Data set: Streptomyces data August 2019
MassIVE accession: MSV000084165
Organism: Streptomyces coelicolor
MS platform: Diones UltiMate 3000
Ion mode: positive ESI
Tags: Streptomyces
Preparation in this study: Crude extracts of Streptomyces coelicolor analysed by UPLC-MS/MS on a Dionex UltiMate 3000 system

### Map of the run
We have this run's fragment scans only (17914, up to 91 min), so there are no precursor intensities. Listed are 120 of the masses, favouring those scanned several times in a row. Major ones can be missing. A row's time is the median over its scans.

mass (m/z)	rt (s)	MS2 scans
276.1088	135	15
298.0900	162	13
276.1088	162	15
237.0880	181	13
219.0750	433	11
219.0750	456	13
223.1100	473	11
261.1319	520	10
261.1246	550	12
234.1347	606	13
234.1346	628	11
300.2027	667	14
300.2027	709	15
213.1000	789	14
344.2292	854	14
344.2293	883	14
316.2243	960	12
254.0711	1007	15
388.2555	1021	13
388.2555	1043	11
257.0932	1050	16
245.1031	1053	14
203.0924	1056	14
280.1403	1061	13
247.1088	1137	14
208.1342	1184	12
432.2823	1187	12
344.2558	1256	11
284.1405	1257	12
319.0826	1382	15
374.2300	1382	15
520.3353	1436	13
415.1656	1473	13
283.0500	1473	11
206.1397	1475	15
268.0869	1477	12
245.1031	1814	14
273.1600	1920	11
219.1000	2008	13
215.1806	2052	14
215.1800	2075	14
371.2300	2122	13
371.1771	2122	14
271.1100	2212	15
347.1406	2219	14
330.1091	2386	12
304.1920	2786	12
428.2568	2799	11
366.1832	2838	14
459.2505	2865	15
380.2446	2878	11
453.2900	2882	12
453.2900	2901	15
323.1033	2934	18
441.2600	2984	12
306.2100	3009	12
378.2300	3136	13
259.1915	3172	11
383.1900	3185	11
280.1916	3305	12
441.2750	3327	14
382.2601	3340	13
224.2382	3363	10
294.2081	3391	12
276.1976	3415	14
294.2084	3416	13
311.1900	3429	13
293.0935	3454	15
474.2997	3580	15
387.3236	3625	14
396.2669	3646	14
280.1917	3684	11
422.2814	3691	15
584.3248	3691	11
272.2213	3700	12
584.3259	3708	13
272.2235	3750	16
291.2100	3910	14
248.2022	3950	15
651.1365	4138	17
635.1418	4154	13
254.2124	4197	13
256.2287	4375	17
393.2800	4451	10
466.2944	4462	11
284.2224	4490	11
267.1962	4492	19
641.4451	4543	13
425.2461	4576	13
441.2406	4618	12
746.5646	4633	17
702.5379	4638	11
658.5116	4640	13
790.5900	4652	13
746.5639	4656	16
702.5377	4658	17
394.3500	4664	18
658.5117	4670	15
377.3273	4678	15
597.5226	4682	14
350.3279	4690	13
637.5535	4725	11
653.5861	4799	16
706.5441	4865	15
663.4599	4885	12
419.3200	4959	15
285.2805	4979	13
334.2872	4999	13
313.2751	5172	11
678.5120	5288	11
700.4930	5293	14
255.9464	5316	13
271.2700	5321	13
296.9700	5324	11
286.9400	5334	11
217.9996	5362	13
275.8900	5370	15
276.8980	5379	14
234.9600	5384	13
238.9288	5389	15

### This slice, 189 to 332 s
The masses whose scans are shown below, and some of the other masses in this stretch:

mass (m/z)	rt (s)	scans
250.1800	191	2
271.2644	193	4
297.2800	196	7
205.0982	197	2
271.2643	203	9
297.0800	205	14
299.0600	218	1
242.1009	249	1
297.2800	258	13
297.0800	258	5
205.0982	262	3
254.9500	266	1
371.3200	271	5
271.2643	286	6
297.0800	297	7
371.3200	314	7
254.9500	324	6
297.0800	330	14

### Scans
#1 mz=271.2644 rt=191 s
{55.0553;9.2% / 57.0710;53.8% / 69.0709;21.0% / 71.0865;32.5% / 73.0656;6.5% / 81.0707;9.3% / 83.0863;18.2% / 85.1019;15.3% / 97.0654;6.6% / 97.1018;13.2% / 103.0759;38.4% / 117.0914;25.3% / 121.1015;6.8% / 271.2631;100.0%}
By mass alone: 117.0914 C6H13O2+, 103.0759 C5H11O2+, 97.1018 C7H13+, 85.1019 C6H13+, 83.0863 C6H11+, 73.0656 C4H9O+, 71.0865 C5H11+. No confident formula. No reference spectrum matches.

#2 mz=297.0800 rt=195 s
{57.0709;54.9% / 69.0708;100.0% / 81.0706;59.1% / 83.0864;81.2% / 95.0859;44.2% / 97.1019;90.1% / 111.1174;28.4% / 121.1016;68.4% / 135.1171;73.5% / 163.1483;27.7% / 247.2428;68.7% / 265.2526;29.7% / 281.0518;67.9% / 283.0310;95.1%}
By mass alone: 135.1171 C10H15+, 121.1016 C9H13+, 111.1174 C8H15+, 97.1019 C7H13+, 95.0859 C7H11+, 83.0864 C6H11+, 81.0706 C6H9+, 69.0708 C5H9+. No confident formula. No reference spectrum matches.

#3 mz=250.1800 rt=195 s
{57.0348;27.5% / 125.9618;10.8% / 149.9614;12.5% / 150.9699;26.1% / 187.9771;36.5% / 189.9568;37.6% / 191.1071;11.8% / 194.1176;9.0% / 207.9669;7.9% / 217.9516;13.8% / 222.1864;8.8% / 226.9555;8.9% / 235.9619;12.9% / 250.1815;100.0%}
Mass differences fit CO to 222.1864, C4H8 to 194.1176, C3H9N to 191.1071. No confident formula. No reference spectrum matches.

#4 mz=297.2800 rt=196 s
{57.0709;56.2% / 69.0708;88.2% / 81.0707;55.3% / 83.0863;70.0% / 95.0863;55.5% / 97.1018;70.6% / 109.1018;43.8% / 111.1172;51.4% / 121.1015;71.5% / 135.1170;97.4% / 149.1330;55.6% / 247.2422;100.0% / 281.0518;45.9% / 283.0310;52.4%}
Composition C19H37O2+; not identified further.
Peaks:
  149.1330 C11H17+
  135.1170 C10H15+
  121.1015 C9H13+
  111.1172 C8H15+ (loss of C11H22O2)
  109.1018 C8H13+ (loss of C11H24O2)
  97.1018 C7H13+
  95.0863 C7H11+
  83.0863 C6H11+
  81.0707 C6H9+
  69.0708 C5H9+
  57.0709 C4H9+

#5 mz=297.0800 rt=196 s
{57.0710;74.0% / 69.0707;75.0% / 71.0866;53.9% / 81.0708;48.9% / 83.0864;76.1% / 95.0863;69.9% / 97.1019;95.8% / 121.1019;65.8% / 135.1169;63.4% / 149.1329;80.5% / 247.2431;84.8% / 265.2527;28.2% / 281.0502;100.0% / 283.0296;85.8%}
By mass alone: 121.1019 C9H13+, 97.1019 C7H13+, 95.0863 C7H11+, 83.0864 C6H11+, 81.0708 C6H9+, 69.0707 C5H9+. No confident formula. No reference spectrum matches.

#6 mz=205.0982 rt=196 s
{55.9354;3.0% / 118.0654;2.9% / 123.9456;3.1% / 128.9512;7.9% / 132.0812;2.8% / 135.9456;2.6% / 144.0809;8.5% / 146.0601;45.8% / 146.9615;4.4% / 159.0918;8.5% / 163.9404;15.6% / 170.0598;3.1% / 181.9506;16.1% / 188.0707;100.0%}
Tentative composition C11H13N2O2+. The call may need more than this one scan.

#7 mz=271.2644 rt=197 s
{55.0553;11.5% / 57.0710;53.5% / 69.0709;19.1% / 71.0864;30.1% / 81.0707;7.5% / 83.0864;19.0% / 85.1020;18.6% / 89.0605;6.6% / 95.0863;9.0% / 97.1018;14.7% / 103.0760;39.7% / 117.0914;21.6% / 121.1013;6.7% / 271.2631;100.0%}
By mass alone: 117.0914 C6H13O2+, 103.0760 C5H11O2+, 97.1018 C7H13+, 89.0605 C4H9O2+, 85.1020 C6H13+, 83.0864 C6H11+, 71.0864 C5H11+. No confident formula. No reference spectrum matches.

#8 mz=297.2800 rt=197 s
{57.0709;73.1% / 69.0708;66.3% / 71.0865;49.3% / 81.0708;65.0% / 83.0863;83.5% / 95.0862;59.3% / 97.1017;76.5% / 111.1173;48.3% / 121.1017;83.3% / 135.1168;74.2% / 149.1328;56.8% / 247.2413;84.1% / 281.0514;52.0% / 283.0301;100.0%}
Composition C19H37O2+; not identified further.
Peaks:
  149.1328 C11H17+
  135.1168 C10H15+
  121.1017 C9H13+
  111.1173 C8H15+ (loss of C11H22O2)
  97.1017 C7H13+
  95.0862 C7H11+
  83.0863 C6H11+
  81.0708 C6H9+
  71.0865 C5H11+
  69.0708 C5H9+
  57.0709 C4H9+

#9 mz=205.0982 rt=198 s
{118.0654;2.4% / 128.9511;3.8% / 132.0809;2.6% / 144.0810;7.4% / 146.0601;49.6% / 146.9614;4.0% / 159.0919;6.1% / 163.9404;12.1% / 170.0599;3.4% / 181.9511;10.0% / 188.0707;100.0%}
Tentative composition C11H13N2O2+. The call may need more than this one scan.

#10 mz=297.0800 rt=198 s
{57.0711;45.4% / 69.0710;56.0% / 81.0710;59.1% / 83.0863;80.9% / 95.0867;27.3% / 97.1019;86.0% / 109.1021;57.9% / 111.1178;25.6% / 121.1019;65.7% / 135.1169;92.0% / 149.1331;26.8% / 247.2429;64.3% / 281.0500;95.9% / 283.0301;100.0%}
By mass alone: 121.1019 C9H13+, 111.1178 C8H15+, 109.1021 C8H13+, 97.1019 C7H13+, 83.0863 C6H11+. No confident formula. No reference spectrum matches.

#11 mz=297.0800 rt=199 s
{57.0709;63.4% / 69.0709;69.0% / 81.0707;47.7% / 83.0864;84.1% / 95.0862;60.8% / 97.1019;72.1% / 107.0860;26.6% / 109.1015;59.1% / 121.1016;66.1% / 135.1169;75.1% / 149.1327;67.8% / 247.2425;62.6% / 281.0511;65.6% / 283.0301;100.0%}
By mass alone: 121.1016 C9H13+, 109.1015 C8H13+, 107.0860 C8H11+, 97.1019 C7H13+, 95.0862 C7H11+, 83.0864 C6H11+, 81.0707 C6H9+. No confident formula. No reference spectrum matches.

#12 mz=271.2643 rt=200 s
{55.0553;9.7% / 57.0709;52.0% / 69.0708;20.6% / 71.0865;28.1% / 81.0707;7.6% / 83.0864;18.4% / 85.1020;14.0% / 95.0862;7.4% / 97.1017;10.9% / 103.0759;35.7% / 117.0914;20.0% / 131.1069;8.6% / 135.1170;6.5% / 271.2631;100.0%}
By mass alone: 131.1069 C7H15O2+, 117.0914 C6H13O2+, 103.0759 C5H11O2+, 97.1017 C7H13+, 85.1020 C6H13+, 83.0864 C6H11+, 71.0865 C5H11+, 69.0708 C5H9+. No confident formula. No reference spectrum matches.

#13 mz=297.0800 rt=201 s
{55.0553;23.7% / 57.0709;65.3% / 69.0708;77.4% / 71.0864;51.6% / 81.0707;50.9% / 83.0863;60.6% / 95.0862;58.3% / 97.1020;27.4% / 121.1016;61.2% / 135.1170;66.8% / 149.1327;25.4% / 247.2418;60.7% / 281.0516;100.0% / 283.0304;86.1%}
By mass alone: 121.1016 C9H13+, 97.1020 C7H13+, 95.0862 C7H11+, 83.0863 C6H11+, 81.0707 C6H9+, 71.0864 C5H11+. No confident formula. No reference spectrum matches.

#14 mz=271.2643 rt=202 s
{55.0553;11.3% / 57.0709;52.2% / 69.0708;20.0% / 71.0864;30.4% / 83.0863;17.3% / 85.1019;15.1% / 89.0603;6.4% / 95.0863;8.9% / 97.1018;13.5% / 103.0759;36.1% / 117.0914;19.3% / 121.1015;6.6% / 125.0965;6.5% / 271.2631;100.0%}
By mass alone: 117.0914 C6H13O2+, 103.0759 C5H11O2+, 97.1018 C7H13+, 89.0603 C4H9O2+, 85.1019 C6H13+, 83.0863 C6H11+, 71.0864 C5H11+. No confident formula. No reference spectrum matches.

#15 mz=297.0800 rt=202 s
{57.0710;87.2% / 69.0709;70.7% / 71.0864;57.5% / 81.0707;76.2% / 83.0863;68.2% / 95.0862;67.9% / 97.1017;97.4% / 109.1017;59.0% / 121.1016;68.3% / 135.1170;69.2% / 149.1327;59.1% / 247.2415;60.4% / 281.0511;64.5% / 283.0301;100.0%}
By mass alone: 121.1016 C9H13+, 109.1017 C8H13+, 97.1017 C7H13+, 95.0862 C7H11+, 83.0863 C6H11+, 81.0707 C6H9+, 71.0864 C5H11+. No confident formula. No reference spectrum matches.

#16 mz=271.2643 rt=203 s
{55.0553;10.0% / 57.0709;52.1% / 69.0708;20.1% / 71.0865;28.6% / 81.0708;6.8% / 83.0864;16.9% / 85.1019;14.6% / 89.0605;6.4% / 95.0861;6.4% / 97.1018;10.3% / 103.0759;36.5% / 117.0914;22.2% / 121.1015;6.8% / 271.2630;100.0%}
By mass alone: 117.0914 C6H13O2+, 103.0759 C5H11O2+, 97.1018 C7H13+, 89.0605 C4H9O2+, 85.1019 C6H13+, 83.0864 C6H11+, 71.0865 C5H11+, 69.0708 C5H9+. No confident formula. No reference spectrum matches.

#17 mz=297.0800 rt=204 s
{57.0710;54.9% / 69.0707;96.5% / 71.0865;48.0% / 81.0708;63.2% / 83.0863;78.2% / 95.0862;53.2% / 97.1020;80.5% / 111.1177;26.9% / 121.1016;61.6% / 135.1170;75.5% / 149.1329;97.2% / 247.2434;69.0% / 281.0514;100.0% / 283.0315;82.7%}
By mass alone: 121.1016 C9H13+, 111.1177 C8H15+, 97.1020 C7H13+, 95.0862 C7H11+, 83.0863 C6H11+, 81.0708 C6H9+, 69.0707 C5H9+. No confident formula. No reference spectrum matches.

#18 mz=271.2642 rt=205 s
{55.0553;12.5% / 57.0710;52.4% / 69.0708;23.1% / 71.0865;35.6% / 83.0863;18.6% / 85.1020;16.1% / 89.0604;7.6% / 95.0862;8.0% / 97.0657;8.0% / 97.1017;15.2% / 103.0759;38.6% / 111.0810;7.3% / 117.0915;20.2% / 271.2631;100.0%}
By mass alone: 117.0915 C6H13O2+, 103.0759 C5H11O2+, 97.1017 C7H13+, 89.0604 C4H9O2+, 85.1020 C6H13+, 83.0863 C6H11+, 71.0865 C5H11+, 69.0708 C5H9+. No confident formula. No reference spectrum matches.

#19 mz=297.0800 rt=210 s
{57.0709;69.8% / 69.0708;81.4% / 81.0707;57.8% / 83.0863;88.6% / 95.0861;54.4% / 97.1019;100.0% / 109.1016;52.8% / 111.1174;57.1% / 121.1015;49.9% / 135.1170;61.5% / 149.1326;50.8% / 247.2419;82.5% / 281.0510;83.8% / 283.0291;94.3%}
By mass alone: 121.1015 C9H13+, 111.1174 C8H15+, 109.1016 C8H13+, 97.1019 C7H13+, 95.0861 C7H11+, 83.0863 C6H11+, 81.0707 C6H9+, 69.0708 C5H9+. No confident formula. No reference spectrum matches.

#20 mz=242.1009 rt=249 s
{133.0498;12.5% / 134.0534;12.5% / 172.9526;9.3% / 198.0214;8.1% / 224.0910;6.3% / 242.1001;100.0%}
Composition C9H17NNaO5+; not identified further. This scan alone may not settle the call.

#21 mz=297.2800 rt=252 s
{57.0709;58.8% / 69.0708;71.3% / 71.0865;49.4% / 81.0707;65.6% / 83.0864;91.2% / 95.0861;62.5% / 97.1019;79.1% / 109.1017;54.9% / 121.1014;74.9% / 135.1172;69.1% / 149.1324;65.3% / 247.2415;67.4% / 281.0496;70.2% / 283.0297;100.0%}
Composition C19H37O2+; not identified further.
Peaks:
  149.1324 C11H17+
  135.1172 C10H15+
  121.1014 C9H13+
  109.1017 C8H13+ (loss of C11H24O2)
  97.1019 C7H13+
  95.0861 C7H11+
  83.0864 C6H11+
  81.0707 C6H9+
  71.0865 C5H11+
  69.0708 C5H9+
  57.0709 C4H9+

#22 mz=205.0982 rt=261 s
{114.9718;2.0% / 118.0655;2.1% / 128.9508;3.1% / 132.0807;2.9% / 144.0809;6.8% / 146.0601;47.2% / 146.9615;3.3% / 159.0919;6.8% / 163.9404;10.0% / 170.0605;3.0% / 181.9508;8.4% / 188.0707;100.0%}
Composition C11H13N2O2+; not identified further. This scan alone may not settle the call.

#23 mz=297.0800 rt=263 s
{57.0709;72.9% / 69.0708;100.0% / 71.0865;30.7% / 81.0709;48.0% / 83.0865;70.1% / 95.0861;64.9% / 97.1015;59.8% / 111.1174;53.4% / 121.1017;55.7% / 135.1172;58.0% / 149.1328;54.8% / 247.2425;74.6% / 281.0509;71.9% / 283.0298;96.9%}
By mass alone: 135.1172 C10H15+, 121.1017 C9H13+, 111.1174 C8H15+, 97.1015 C7H13+, 95.0861 C7H11+, 83.0865 C6H11+, 69.0708 C5H9+. No confident formula. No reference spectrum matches.

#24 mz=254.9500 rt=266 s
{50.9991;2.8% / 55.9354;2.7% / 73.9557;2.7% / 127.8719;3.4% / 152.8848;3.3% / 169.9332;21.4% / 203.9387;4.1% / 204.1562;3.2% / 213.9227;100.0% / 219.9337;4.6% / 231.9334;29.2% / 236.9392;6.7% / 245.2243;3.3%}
Reads as inorganic or metal-containing ion.

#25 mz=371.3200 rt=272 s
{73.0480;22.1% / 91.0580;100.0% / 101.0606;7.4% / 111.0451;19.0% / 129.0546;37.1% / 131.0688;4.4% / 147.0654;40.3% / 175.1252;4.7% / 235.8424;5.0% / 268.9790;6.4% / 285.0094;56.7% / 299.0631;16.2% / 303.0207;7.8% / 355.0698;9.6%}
By mass alone: 111.0451 C6H7O2+, 101.0606 C5H9O2+. No confident formula. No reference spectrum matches.

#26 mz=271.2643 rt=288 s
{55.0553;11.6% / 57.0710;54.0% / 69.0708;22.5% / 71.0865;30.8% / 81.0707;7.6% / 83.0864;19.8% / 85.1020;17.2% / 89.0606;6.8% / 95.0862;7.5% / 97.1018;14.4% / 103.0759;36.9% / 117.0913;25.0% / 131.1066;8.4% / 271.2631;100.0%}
By mass alone: 117.0913 C6H13O2+, 103.0759 C5H11O2+, 97.1018 C7H13+, 89.0606 C4H9O2+, 85.1020 C6H13+, 83.0864 C6H11+, 71.0865 C5H11+, 69.0708 C5H9+. No confident formula. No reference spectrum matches.

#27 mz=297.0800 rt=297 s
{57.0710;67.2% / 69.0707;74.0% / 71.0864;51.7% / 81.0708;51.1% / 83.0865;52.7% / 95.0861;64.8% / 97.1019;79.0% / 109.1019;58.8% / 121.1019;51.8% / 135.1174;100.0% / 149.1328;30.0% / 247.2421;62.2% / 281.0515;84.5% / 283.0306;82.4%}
By mass alone: 135.1174 C10H15+, 121.1019 C9H13+, 109.1019 C8H13+, 97.1019 C7H13+, 95.0861 C7H11+, 83.0865 C6H11+, 81.0708 C6H9+, 71.0864 C5H11+, 69.0707 C5H9+. No confident formula. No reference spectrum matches.

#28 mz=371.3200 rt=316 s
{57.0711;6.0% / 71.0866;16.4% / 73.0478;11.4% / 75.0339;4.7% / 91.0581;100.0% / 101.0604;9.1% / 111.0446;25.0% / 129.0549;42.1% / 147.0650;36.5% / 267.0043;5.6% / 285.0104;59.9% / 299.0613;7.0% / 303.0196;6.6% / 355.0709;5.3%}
By mass alone: 129.0549 C6H9O3+, 111.0446 C6H7O2+, 101.0604 C5H9O2+. No confident formula. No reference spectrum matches.

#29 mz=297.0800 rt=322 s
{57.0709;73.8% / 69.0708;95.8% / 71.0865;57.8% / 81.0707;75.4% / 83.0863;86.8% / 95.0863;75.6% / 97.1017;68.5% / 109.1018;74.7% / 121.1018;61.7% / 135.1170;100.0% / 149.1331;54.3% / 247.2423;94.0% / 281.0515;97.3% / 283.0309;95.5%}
By mass alone: 121.1018 C9H13+, 109.1018 C8H13+, 97.1017 C7H13+, 95.0863 C7H11+, 83.0863 C6H11+, 81.0707 C6H9+, 71.0865 C5H11+, 69.0708 C5H9+. No confident formula. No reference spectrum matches.

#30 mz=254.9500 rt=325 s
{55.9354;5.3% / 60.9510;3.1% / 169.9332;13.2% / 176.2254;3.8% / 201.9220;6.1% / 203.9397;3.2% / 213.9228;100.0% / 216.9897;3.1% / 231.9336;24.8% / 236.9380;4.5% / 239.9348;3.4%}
Reads as inorganic or metal-containing ion.

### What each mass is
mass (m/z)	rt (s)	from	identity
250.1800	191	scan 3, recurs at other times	no label (perhaps background, or a peak's tail)
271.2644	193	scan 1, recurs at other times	no label (perhaps background, or a peak's tail)
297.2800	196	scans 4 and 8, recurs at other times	C19H37O2+ (perhaps background, or a peak's tail)
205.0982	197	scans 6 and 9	tentatively C11H13N2O2+
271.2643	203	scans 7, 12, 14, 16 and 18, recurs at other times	no label (perhaps background, or a peak's tail)
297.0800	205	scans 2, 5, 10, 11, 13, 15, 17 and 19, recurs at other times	no label (perhaps background, or a peak's tail)
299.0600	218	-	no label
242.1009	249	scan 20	probably C9H17NNaO5+
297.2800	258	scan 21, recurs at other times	C19H37O2+ (perhaps background, or a peak's tail)
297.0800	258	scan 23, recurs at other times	no label (perhaps background, or a peak's tail)
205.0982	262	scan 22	probably C11H13N2O2+
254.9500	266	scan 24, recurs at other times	probably an inorganic or metal-containing ion (perhaps background, or a peak's tail)
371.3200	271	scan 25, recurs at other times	no label (perhaps background, or a peak's tail)
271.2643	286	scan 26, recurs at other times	no label (perhaps background, or a peak's tail)
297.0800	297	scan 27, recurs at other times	no label (perhaps background, or a peak's tail)
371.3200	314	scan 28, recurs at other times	no label (perhaps background, or a peak's tail)
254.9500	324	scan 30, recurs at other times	probably an inorganic or metal-containing ion (perhaps background, or a peak's tail)
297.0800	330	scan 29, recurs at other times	no label (perhaps background, or a peak's tail)